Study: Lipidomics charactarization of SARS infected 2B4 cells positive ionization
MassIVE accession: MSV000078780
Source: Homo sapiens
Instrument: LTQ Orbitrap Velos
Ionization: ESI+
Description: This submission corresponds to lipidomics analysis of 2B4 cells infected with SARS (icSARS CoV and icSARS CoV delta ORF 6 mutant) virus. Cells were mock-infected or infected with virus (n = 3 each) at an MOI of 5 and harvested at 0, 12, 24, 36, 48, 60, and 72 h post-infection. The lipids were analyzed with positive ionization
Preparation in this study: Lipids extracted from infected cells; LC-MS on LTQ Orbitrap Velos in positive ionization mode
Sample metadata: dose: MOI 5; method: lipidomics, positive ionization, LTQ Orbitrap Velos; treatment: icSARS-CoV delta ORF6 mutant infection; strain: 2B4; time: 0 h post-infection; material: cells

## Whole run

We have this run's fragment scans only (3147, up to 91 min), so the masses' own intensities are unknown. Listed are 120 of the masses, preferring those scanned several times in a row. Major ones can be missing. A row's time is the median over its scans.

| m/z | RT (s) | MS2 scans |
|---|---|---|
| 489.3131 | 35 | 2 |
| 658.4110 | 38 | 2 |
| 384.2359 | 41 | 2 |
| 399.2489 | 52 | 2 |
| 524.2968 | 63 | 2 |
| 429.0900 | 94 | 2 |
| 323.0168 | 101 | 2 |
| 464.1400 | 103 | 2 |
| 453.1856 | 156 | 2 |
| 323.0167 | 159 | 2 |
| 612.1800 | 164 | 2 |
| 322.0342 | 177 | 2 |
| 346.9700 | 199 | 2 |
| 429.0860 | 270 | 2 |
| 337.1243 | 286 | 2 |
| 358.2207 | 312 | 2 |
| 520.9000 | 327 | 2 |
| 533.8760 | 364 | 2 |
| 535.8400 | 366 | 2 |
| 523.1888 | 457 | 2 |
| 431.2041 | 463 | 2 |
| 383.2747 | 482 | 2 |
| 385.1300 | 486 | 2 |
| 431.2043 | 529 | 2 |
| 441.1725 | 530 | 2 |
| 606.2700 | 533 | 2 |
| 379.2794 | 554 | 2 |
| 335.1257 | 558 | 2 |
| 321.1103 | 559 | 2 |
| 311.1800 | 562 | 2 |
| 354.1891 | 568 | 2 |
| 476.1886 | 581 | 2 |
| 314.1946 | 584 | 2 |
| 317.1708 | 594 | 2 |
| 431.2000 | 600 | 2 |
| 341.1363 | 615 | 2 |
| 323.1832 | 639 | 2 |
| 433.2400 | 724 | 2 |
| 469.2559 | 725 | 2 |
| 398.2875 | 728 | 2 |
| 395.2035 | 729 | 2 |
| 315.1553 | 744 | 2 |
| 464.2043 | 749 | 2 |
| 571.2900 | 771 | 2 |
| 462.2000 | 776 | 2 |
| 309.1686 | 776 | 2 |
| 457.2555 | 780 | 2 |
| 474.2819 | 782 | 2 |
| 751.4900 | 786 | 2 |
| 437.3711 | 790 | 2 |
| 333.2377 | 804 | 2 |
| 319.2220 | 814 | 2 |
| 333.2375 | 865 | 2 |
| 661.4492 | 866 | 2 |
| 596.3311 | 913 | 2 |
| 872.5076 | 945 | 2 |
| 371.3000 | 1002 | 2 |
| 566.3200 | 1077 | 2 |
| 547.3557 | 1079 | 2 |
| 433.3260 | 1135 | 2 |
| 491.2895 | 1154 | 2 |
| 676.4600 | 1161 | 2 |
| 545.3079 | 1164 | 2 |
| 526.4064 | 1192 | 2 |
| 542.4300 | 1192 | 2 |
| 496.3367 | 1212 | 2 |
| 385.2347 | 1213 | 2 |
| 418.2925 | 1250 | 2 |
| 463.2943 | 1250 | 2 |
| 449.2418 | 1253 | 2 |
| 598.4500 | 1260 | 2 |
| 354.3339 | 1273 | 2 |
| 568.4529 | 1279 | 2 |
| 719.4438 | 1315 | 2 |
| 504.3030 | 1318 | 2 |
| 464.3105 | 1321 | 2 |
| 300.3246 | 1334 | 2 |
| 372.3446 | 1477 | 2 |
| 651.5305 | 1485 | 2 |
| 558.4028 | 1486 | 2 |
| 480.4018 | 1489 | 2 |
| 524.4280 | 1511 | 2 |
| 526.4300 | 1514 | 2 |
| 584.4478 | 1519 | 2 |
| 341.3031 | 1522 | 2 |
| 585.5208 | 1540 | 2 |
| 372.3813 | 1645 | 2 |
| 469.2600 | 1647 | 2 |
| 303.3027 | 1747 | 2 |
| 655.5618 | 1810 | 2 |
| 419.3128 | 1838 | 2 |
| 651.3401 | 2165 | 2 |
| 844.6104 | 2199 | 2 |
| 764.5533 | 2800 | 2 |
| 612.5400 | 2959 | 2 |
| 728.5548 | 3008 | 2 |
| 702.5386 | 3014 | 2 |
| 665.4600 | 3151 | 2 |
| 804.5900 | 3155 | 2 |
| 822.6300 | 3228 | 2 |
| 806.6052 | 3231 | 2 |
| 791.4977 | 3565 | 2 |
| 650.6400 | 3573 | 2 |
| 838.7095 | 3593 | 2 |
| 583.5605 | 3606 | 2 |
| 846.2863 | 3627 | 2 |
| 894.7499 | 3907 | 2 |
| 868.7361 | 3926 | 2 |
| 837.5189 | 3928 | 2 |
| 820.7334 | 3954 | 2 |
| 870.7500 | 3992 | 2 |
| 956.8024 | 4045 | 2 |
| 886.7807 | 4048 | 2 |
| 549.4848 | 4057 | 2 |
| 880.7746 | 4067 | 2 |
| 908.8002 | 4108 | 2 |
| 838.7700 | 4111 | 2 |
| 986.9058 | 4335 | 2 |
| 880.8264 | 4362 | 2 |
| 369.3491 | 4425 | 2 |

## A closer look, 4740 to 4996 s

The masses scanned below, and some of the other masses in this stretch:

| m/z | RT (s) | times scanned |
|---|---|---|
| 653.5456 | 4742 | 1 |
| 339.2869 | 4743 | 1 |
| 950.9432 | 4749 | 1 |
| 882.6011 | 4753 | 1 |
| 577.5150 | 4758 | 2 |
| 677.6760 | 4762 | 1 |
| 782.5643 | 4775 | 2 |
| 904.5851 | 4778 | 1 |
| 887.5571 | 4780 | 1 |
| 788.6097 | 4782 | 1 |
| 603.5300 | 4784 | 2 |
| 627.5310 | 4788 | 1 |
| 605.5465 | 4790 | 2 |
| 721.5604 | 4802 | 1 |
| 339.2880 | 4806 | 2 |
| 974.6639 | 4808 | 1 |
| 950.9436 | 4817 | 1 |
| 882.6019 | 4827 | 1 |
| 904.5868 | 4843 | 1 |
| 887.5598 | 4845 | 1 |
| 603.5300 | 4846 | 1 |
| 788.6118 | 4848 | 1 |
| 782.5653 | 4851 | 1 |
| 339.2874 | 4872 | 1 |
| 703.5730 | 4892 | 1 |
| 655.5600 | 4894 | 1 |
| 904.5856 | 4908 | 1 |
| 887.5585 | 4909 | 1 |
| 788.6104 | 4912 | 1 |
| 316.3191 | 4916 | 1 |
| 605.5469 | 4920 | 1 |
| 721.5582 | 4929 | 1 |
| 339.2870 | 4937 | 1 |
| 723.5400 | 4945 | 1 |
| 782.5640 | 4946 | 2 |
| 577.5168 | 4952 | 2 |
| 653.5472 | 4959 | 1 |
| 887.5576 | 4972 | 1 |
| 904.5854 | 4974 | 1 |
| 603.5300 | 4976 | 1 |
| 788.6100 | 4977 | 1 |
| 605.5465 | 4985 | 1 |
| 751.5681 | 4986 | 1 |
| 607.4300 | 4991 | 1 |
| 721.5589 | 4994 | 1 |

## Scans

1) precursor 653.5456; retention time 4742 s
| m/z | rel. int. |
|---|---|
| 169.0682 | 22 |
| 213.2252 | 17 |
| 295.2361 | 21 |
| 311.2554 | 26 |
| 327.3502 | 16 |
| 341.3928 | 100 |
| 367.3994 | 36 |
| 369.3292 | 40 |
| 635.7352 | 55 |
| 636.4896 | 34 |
Ion formula probably C43H73O4+. Some main peaks are unassigned, so the spectrum may be mixed.

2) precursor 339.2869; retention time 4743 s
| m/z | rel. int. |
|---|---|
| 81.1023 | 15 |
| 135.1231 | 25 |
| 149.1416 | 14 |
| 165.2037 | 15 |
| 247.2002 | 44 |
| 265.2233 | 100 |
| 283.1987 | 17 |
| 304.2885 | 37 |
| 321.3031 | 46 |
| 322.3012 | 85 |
Ion formula probably C21H39O3+. This scan alone may not settle the call. Some main peaks are unassigned, so the spectrum may be mixed.

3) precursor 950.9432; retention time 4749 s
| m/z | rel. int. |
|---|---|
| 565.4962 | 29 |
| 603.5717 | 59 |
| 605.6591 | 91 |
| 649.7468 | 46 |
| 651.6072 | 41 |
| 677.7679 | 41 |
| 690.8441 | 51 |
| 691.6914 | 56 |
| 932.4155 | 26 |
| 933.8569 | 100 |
Ion formula probably C61H124NO5+. This scan alone may not settle the call.

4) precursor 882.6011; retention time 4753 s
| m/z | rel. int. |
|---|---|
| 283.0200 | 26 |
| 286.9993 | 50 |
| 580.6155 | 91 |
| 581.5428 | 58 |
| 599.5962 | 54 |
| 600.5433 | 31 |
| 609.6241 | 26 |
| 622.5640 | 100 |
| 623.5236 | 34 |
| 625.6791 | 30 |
Ion formula probably C45H89NO13P+. Another ion of the same compound would help confirm this.
Annotated peaks:
  m/z 283.0200 C8H12O9P+
  m/z 599.5962 C38H79O4+
  m/z 600.5433 C36H75NO3P+
  m/z 623.5236 C38H71O6+

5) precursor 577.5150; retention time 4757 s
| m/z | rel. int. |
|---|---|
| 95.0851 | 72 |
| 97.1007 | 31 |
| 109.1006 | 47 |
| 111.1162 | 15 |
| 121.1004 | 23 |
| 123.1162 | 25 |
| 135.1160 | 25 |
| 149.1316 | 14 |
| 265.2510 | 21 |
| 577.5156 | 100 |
The ion is C37H69O4+.
Annotated peaks:
  m/z 95.0851 C7H11+
  m/z 97.1007 C7H13+
  m/z 109.1006 C8H13+
  m/z 111.1162 C8H15+
  m/z 121.1004 C9H13+
  m/z 123.1162 C9H15+
  m/z 135.1160 C10H15+
  m/z 149.1316 C11H17+
  m/z 265.2510 C18H33O+
  m/z 577.5156 precursor

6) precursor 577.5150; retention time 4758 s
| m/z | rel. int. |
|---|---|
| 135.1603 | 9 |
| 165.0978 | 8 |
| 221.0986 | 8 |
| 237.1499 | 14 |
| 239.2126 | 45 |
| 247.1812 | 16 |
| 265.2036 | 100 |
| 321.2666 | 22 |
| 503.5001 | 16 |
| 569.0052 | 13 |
The ion is C37H69O4+. This scan alone may not settle the call.

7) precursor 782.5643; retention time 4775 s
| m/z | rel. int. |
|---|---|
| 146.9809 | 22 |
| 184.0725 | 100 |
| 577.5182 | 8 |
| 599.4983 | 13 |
The ion is C42H82NNaO8P+. Likely class: Glycerophospholipids.
Annotated peaks:
  m/z 146.9809 C2H5NaO4P+
  m/z 577.5182 C37H69O4+

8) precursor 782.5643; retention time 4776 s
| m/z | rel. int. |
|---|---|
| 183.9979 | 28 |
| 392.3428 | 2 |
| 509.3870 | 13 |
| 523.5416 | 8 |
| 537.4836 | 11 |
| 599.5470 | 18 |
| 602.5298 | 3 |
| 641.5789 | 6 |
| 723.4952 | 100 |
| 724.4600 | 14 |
Ion formula probably C42H82NNaO8P+.

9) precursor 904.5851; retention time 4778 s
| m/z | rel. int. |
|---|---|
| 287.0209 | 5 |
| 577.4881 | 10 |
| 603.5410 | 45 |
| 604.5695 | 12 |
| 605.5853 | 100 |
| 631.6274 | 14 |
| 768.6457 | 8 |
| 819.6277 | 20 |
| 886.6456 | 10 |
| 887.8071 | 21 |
Ion formula probably C47H87NO13P+.
Annotated peaks:
  m/z 605.5853 C40H77O3+

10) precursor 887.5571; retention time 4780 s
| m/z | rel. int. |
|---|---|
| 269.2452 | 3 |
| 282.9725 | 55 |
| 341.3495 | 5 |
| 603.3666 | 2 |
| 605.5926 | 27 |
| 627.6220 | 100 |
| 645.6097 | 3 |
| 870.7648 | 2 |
The ion is C45H85NaO13P+. This scan alone may not settle the call.

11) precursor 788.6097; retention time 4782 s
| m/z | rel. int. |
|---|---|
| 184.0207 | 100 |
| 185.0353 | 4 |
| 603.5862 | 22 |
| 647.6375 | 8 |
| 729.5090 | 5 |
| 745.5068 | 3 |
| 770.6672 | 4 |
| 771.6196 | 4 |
Ion formula probably C44H87NO8P+. This scan alone may not settle the call.

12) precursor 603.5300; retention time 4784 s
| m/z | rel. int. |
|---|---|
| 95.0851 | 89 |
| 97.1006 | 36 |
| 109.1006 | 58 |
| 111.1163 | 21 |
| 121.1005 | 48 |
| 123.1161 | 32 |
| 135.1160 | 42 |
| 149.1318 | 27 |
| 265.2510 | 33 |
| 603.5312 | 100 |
C39H71O4+; most likely C39H72O5 as [M+H-H2O]+. No structure assigned. Likely class: Glycerolipids.
Annotated peaks:
  m/z 95.0851 C7H11+
  m/z 97.1006 C7H13+
  m/z 109.1006 C8H13+
  m/z 111.1163 C8H15+
  m/z 121.1005 C9H13+
  m/z 123.1161 C9H15+
  m/z 135.1160 C10H15+
  m/z 149.1318 C11H17+
  m/z 265.2510 C18H33O+
  m/z 603.5312 precursor

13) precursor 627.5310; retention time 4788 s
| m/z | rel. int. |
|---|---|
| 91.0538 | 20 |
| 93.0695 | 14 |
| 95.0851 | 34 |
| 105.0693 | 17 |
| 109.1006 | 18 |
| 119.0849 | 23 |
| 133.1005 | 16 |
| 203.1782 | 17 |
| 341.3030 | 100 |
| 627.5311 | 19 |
C41H71O4+; most likely C41H72O5 as [M+H-H2O]+. No structure assigned. Likely class: Glycerolipids.
Annotated peaks:
  m/z 91.0538 C7H7+
  m/z 93.0695 C7H9+
  m/z 95.0851 C7H11+
  m/z 105.0693 C8H9+
  m/z 109.1006 C8H13+
  m/z 119.0849 C9H11+
  m/z 133.1005 C10H13+
  m/z 203.1782 C15H23+
  m/z 341.3030 C21H41O3+
  m/z 627.5311 precursor

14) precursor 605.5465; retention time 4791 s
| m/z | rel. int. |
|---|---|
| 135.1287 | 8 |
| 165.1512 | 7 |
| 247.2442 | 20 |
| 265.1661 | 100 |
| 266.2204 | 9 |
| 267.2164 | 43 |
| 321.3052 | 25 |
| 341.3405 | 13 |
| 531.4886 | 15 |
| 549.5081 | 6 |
The ion is C39H73O4+. This scan alone may not settle the call.

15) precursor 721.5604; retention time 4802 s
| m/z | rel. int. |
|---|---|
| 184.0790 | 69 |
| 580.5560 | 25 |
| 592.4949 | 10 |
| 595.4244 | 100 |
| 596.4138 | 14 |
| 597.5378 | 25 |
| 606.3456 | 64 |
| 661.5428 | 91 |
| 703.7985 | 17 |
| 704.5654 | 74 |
Ion formula probably C42H78N2O5P+. This scan alone may not settle the call.

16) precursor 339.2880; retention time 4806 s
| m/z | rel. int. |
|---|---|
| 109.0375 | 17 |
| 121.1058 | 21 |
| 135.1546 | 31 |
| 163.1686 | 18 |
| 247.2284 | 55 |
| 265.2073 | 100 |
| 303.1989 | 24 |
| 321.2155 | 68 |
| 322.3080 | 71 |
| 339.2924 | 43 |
The ion is C21H39O3+. This scan alone may not settle the call. Some main peaks are unassigned, so the spectrum may be mixed.

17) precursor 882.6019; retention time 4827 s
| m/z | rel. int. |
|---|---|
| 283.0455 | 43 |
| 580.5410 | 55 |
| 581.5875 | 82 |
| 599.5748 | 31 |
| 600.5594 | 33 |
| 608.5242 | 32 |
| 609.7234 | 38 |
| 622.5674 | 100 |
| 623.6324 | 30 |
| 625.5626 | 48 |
Ion formula probably C45H89NO13P+.
Annotated peaks:
  m/z 283.0455 C15H9NO5+•
  m/z 581.5875 C41H75N+•
  m/z 599.5748 C41H75O2+
  m/z 608.5242 C37H70NO5+
  m/z 623.6324 C41H83O3+
  m/z 625.5626 C39H78O3P+

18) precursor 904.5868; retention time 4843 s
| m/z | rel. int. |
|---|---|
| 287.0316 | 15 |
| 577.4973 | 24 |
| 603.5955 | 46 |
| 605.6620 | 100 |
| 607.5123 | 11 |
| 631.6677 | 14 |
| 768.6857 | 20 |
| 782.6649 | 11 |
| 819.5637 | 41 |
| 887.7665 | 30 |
Ion formula probably C47H87NO13P+.

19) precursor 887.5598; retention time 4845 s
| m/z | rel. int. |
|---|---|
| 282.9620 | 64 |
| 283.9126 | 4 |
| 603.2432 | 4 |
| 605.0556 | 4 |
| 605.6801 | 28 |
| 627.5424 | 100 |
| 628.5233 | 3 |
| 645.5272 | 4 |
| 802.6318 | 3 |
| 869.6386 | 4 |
A weak lead: PI 38:4, C47H83O13P, [M+H]+. This scan alone may not settle the call.
Annotated peaks:
  m/z 627.5424 C38H76O4P+

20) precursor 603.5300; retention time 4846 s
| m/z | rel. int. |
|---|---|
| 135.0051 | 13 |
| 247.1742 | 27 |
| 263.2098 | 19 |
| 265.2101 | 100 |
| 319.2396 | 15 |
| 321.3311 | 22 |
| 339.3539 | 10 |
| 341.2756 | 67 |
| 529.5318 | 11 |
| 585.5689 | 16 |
Ion formula probably C39H71O4+. This scan alone may not settle the call. Some main peaks are unassigned, so the spectrum may be mixed.

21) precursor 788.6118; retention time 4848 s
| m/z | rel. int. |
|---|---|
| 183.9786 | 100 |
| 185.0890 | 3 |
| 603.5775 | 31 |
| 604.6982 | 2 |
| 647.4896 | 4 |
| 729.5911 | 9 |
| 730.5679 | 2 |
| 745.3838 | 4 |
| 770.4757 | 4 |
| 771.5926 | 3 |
A weak lead: PC 36:1, C44H86NO8P, [M+H]+. This scan alone may not settle the call.

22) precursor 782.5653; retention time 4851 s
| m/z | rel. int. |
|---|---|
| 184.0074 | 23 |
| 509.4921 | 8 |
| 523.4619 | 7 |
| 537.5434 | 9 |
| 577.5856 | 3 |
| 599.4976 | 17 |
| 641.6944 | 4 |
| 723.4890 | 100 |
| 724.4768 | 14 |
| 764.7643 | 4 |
A weak lead: PC 34:1, C42H82NO8P, [M+Na]+. This scan alone may not settle the call.
Annotated peaks:
  m/z 509.4921 C33H65O3+
  m/z 723.4890 C39H73NaO8P+ (C3H9N lost)

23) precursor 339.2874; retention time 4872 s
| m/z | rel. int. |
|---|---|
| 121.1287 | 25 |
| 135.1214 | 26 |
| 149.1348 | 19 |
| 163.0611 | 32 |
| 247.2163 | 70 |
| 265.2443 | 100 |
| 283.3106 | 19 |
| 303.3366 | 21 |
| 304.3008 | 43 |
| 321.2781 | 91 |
Ion formula probably C21H39O3+. Some main peaks are unassigned, so the spectrum may be mixed.

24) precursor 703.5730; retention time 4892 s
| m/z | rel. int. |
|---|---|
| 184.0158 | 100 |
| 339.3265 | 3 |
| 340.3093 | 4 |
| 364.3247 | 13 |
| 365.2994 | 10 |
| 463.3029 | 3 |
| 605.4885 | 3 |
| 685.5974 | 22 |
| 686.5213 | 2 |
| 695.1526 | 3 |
Ranked ion formulas (unconfirmed): C39H80N2O6P+, score 0.08.

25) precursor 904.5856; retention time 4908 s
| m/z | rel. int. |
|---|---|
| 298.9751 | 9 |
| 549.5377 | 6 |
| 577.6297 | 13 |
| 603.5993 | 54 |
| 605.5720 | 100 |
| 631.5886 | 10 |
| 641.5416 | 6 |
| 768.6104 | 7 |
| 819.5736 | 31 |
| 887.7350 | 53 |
Ion formula probably C47H87NO13P+.
Annotated peaks:
  m/z 549.5377 C40H69+

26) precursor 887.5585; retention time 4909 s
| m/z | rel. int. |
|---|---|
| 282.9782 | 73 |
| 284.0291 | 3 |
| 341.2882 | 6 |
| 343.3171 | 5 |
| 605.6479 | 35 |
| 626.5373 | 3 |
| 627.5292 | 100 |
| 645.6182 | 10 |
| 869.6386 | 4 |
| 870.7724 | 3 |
C47H84O13P+; most likely C47H83O13P as [M+H]+. No structure assigned.
Annotated peaks:
  m/z 627.5292 C41H71O4+
  m/z 645.6182 C43H81O3+

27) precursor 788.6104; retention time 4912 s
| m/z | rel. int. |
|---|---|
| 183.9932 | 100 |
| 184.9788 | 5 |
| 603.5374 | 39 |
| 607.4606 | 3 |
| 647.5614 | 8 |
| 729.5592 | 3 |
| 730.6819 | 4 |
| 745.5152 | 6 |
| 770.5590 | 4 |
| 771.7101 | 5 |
Ion formula probably C44H87NO8P+. This scan alone may not settle the call.

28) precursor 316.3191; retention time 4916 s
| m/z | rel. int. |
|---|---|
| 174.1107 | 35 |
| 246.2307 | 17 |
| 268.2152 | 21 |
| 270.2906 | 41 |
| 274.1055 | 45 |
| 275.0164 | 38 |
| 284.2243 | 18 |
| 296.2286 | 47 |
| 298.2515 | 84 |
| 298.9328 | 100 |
The ion is C19H42NO2+.

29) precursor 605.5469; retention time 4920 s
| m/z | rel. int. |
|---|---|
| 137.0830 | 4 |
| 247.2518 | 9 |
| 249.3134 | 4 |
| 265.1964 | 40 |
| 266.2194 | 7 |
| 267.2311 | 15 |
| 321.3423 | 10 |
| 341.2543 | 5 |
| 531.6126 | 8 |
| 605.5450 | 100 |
Ion formula probably C39H73O4+. This scan alone may not settle the call.

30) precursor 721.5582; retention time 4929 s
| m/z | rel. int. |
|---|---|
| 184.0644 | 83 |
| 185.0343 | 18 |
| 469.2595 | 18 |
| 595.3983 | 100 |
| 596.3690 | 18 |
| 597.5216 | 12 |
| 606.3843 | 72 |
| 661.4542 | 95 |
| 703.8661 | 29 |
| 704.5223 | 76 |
Ion formula probably C42H78N2O5P+. This scan alone may not settle the call. Some main peaks are unassigned, so the spectrum may be mixed.

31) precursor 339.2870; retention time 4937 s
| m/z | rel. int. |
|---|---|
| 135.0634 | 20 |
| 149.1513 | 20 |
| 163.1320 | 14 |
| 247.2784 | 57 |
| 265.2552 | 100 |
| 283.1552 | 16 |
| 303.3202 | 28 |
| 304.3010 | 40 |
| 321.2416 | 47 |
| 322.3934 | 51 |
Ion formula probably C21H39O3+. This scan alone may not settle the call. Some main peaks are unassigned, so the spectrum may be mixed.

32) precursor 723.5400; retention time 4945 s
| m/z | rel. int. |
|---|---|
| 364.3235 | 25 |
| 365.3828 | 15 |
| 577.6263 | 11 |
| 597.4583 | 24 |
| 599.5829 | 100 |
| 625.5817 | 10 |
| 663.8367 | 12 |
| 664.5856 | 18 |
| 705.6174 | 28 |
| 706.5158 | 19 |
Ranked ion formulas (unconfirmed): C41H76N2O6P+, score 0.13. Losses from the precursor: NH3 to 706.5158.

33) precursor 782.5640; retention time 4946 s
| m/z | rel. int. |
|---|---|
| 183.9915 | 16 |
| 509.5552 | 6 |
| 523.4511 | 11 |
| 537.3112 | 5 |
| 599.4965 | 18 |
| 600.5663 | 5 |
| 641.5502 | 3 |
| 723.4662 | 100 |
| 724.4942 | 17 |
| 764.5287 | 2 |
The ion is C42H82NNaO8P+. This scan alone may not settle the call. Some main peaks are unassigned, so the spectrum may be mixed.

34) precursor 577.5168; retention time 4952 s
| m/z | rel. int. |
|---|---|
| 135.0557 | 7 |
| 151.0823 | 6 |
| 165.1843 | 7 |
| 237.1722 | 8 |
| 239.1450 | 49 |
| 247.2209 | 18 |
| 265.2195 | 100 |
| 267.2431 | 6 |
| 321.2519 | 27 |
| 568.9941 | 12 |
The ion is C37H69O4+. This scan alone may not settle the call.

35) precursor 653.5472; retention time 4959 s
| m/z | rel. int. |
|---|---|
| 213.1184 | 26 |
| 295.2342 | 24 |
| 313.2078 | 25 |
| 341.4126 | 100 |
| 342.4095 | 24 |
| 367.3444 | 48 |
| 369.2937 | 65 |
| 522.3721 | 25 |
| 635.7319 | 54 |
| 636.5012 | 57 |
Ion formula probably C43H73O4+. Some main peaks are unassigned, so the spectrum may be mixed.

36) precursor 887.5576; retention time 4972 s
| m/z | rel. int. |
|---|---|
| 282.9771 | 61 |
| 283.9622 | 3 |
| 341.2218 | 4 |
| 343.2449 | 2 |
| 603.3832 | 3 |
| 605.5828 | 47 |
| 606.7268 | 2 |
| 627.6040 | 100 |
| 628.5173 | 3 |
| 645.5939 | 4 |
C47H84O13P+; most likely C47H83O13P as [M+H]+. No structure assigned. This scan alone may not settle the call.
Annotated peaks:
  m/z 605.5828 C40H77O3+
  m/z 627.6040 C43H79O2+

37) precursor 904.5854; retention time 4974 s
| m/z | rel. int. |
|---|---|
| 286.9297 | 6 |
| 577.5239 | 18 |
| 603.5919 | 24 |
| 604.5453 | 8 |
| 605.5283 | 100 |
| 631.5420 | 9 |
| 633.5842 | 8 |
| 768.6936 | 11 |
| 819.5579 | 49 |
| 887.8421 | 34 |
Ion formula probably C47H87NO13P+.
Annotated peaks:
  m/z 604.5453 C35H74NO6+

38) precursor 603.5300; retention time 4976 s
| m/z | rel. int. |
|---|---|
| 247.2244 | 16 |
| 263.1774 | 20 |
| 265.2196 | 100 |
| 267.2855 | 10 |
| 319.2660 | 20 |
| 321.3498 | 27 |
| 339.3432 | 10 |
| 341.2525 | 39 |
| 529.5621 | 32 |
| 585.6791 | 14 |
The ion is C39H71O4+. This scan alone may not settle the call.

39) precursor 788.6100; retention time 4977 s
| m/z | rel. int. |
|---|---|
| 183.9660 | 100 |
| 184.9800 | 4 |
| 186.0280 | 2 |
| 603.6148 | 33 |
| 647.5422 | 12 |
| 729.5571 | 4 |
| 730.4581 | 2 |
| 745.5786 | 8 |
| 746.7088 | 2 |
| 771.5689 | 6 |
Ion formula probably C44H87NO8P+. This scan alone may not settle the call. Some main peaks are unassigned, so the spectrum may be mixed.

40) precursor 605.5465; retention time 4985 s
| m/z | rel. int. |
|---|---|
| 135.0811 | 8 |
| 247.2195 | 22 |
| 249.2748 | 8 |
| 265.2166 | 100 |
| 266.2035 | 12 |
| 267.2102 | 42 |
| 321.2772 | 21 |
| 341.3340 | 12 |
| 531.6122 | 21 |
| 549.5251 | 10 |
Ion formula probably C39H73O4+.

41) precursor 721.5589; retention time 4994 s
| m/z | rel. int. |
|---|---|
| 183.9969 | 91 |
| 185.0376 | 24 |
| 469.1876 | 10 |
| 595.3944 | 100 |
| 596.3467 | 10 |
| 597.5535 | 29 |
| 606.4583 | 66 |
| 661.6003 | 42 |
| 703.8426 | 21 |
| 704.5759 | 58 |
Ion formula probably C42H78N2O5P+. This scan alone may not settle the call. Some main peaks are unassigned, so the spectrum may be mixed.

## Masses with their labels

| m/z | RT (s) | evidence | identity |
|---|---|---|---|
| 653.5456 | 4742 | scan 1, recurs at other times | tentatively C43H73O4+ (the spectrum may be mixed) (perhaps background, or a peak's tail) |
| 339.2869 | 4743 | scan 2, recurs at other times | tentatively C21H39O3+ (the spectrum may be mixed) (perhaps background, or a peak's tail) |
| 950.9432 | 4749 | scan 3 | tentatively C61H124NO5+ |
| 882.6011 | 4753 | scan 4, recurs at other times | tentatively C45H89NO13P+ (perhaps background, or a peak's tail) |
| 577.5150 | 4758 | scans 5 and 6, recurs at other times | C37H69O4+ (perhaps background, or a peak's tail) |
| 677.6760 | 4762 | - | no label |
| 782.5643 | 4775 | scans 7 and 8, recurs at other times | C42H82NNaO8P+ (perhaps background, or a peak's tail) |
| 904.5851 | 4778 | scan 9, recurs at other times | tentatively C47H87NO13P+ (perhaps background, or a peak's tail) |
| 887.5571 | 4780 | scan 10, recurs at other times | probably C45H85NaO13P+ (perhaps background, or a peak's tail) |
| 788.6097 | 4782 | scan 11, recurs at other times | tentatively C44H87NO8P+ (perhaps background, or a peak's tail) |
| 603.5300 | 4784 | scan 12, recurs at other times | probably C39H72O5 [M+H-H2O]+ (perhaps background, or a peak's tail) |
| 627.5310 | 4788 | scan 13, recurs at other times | probably C41H72O5 [M+H-H2O]+ (perhaps background, or a peak's tail) |
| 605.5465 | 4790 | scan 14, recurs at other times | probably C39H73O4+ (perhaps background, or a peak's tail) |
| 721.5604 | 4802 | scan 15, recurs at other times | tentatively C42H78N2O5P+ (perhaps background, or a peak's tail) |
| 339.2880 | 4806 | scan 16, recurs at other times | probably C21H39O3+ (the spectrum may be mixed) (perhaps background, or a peak's tail) |
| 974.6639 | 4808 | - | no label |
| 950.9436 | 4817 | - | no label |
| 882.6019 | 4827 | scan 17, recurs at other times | tentatively C45H89NO13P+ (perhaps background, or a peak's tail) |
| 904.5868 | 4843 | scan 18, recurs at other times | tentatively C47H87NO13P+ (perhaps background, or a peak's tail) |
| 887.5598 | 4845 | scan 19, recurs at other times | tentatively PI 38:4, C47H83O13P [M+H]+ (perhaps background, or a peak's tail) |
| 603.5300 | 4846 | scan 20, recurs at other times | tentatively C39H71O4+ (the spectrum may be mixed) (perhaps background, or a peak's tail) |
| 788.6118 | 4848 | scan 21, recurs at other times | tentatively PC 36:1, C44H86NO8P [M+H]+ (perhaps background, or a peak's tail) |
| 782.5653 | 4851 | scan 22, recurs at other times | tentatively PC 34:1, C42H82NO8P [M+Na]+ (perhaps background, or a peak's tail) |
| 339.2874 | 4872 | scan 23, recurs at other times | tentatively C21H39O3+ (the spectrum may be mixed) (perhaps background, or a peak's tail) |
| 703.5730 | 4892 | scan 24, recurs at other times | no label (perhaps background, or a peak's tail) |
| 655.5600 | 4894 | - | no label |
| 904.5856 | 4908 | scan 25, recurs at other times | tentatively C47H87NO13P+ (perhaps background, or a peak's tail) |
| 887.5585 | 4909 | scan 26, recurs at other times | probably C47H83O13P [M+H]+ (perhaps background, or a peak's tail) |
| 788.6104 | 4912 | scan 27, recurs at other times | tentatively C44H87NO8P+ (perhaps background, or a peak's tail) |
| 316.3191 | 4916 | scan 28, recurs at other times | probably C19H42NO2+ (perhaps background, or a peak's tail) |
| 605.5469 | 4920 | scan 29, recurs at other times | tentatively C39H73O4+ (perhaps background, or a peak's tail) |
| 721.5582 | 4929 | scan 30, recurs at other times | tentatively C42H78N2O5P+ (the spectrum may be mixed) (perhaps background, or a peak's tail) |
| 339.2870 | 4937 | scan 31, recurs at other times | tentatively C21H39O3+ (the spectrum may be mixed) (perhaps background, or a peak's tail) |
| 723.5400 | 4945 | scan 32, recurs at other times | no label (perhaps background, or a peak's tail) |
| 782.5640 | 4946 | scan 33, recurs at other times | probably C42H82NNaO8P+ (the spectrum may be mixed) (perhaps background, or a peak's tail) |
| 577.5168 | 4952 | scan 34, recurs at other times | probably C37H69O4+ (perhaps background, or a peak's tail) |
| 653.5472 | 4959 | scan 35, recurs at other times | tentatively C43H73O4+ (the spectrum may be mixed) (perhaps background, or a peak's tail) |
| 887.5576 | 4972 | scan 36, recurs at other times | probably C47H83O13P [M+H]+ (perhaps background, or a peak's tail) |
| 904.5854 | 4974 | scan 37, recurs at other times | tentatively C47H87NO13P+ (perhaps background, or a peak's tail) |
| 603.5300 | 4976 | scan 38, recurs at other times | probably C39H71O4+ (perhaps background, or a peak's tail) |
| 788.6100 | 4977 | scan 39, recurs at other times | tentatively C44H87NO8P+ (the spectrum may be mixed) (perhaps background, or a peak's tail) |
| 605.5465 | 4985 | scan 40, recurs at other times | tentatively C39H73O4+ (perhaps background, or a peak's tail) |
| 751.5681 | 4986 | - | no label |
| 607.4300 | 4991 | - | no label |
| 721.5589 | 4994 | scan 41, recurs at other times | tentatively C42H78N2O5P+ (the spectrum may be mixed) (perhaps background, or a peak's tail) |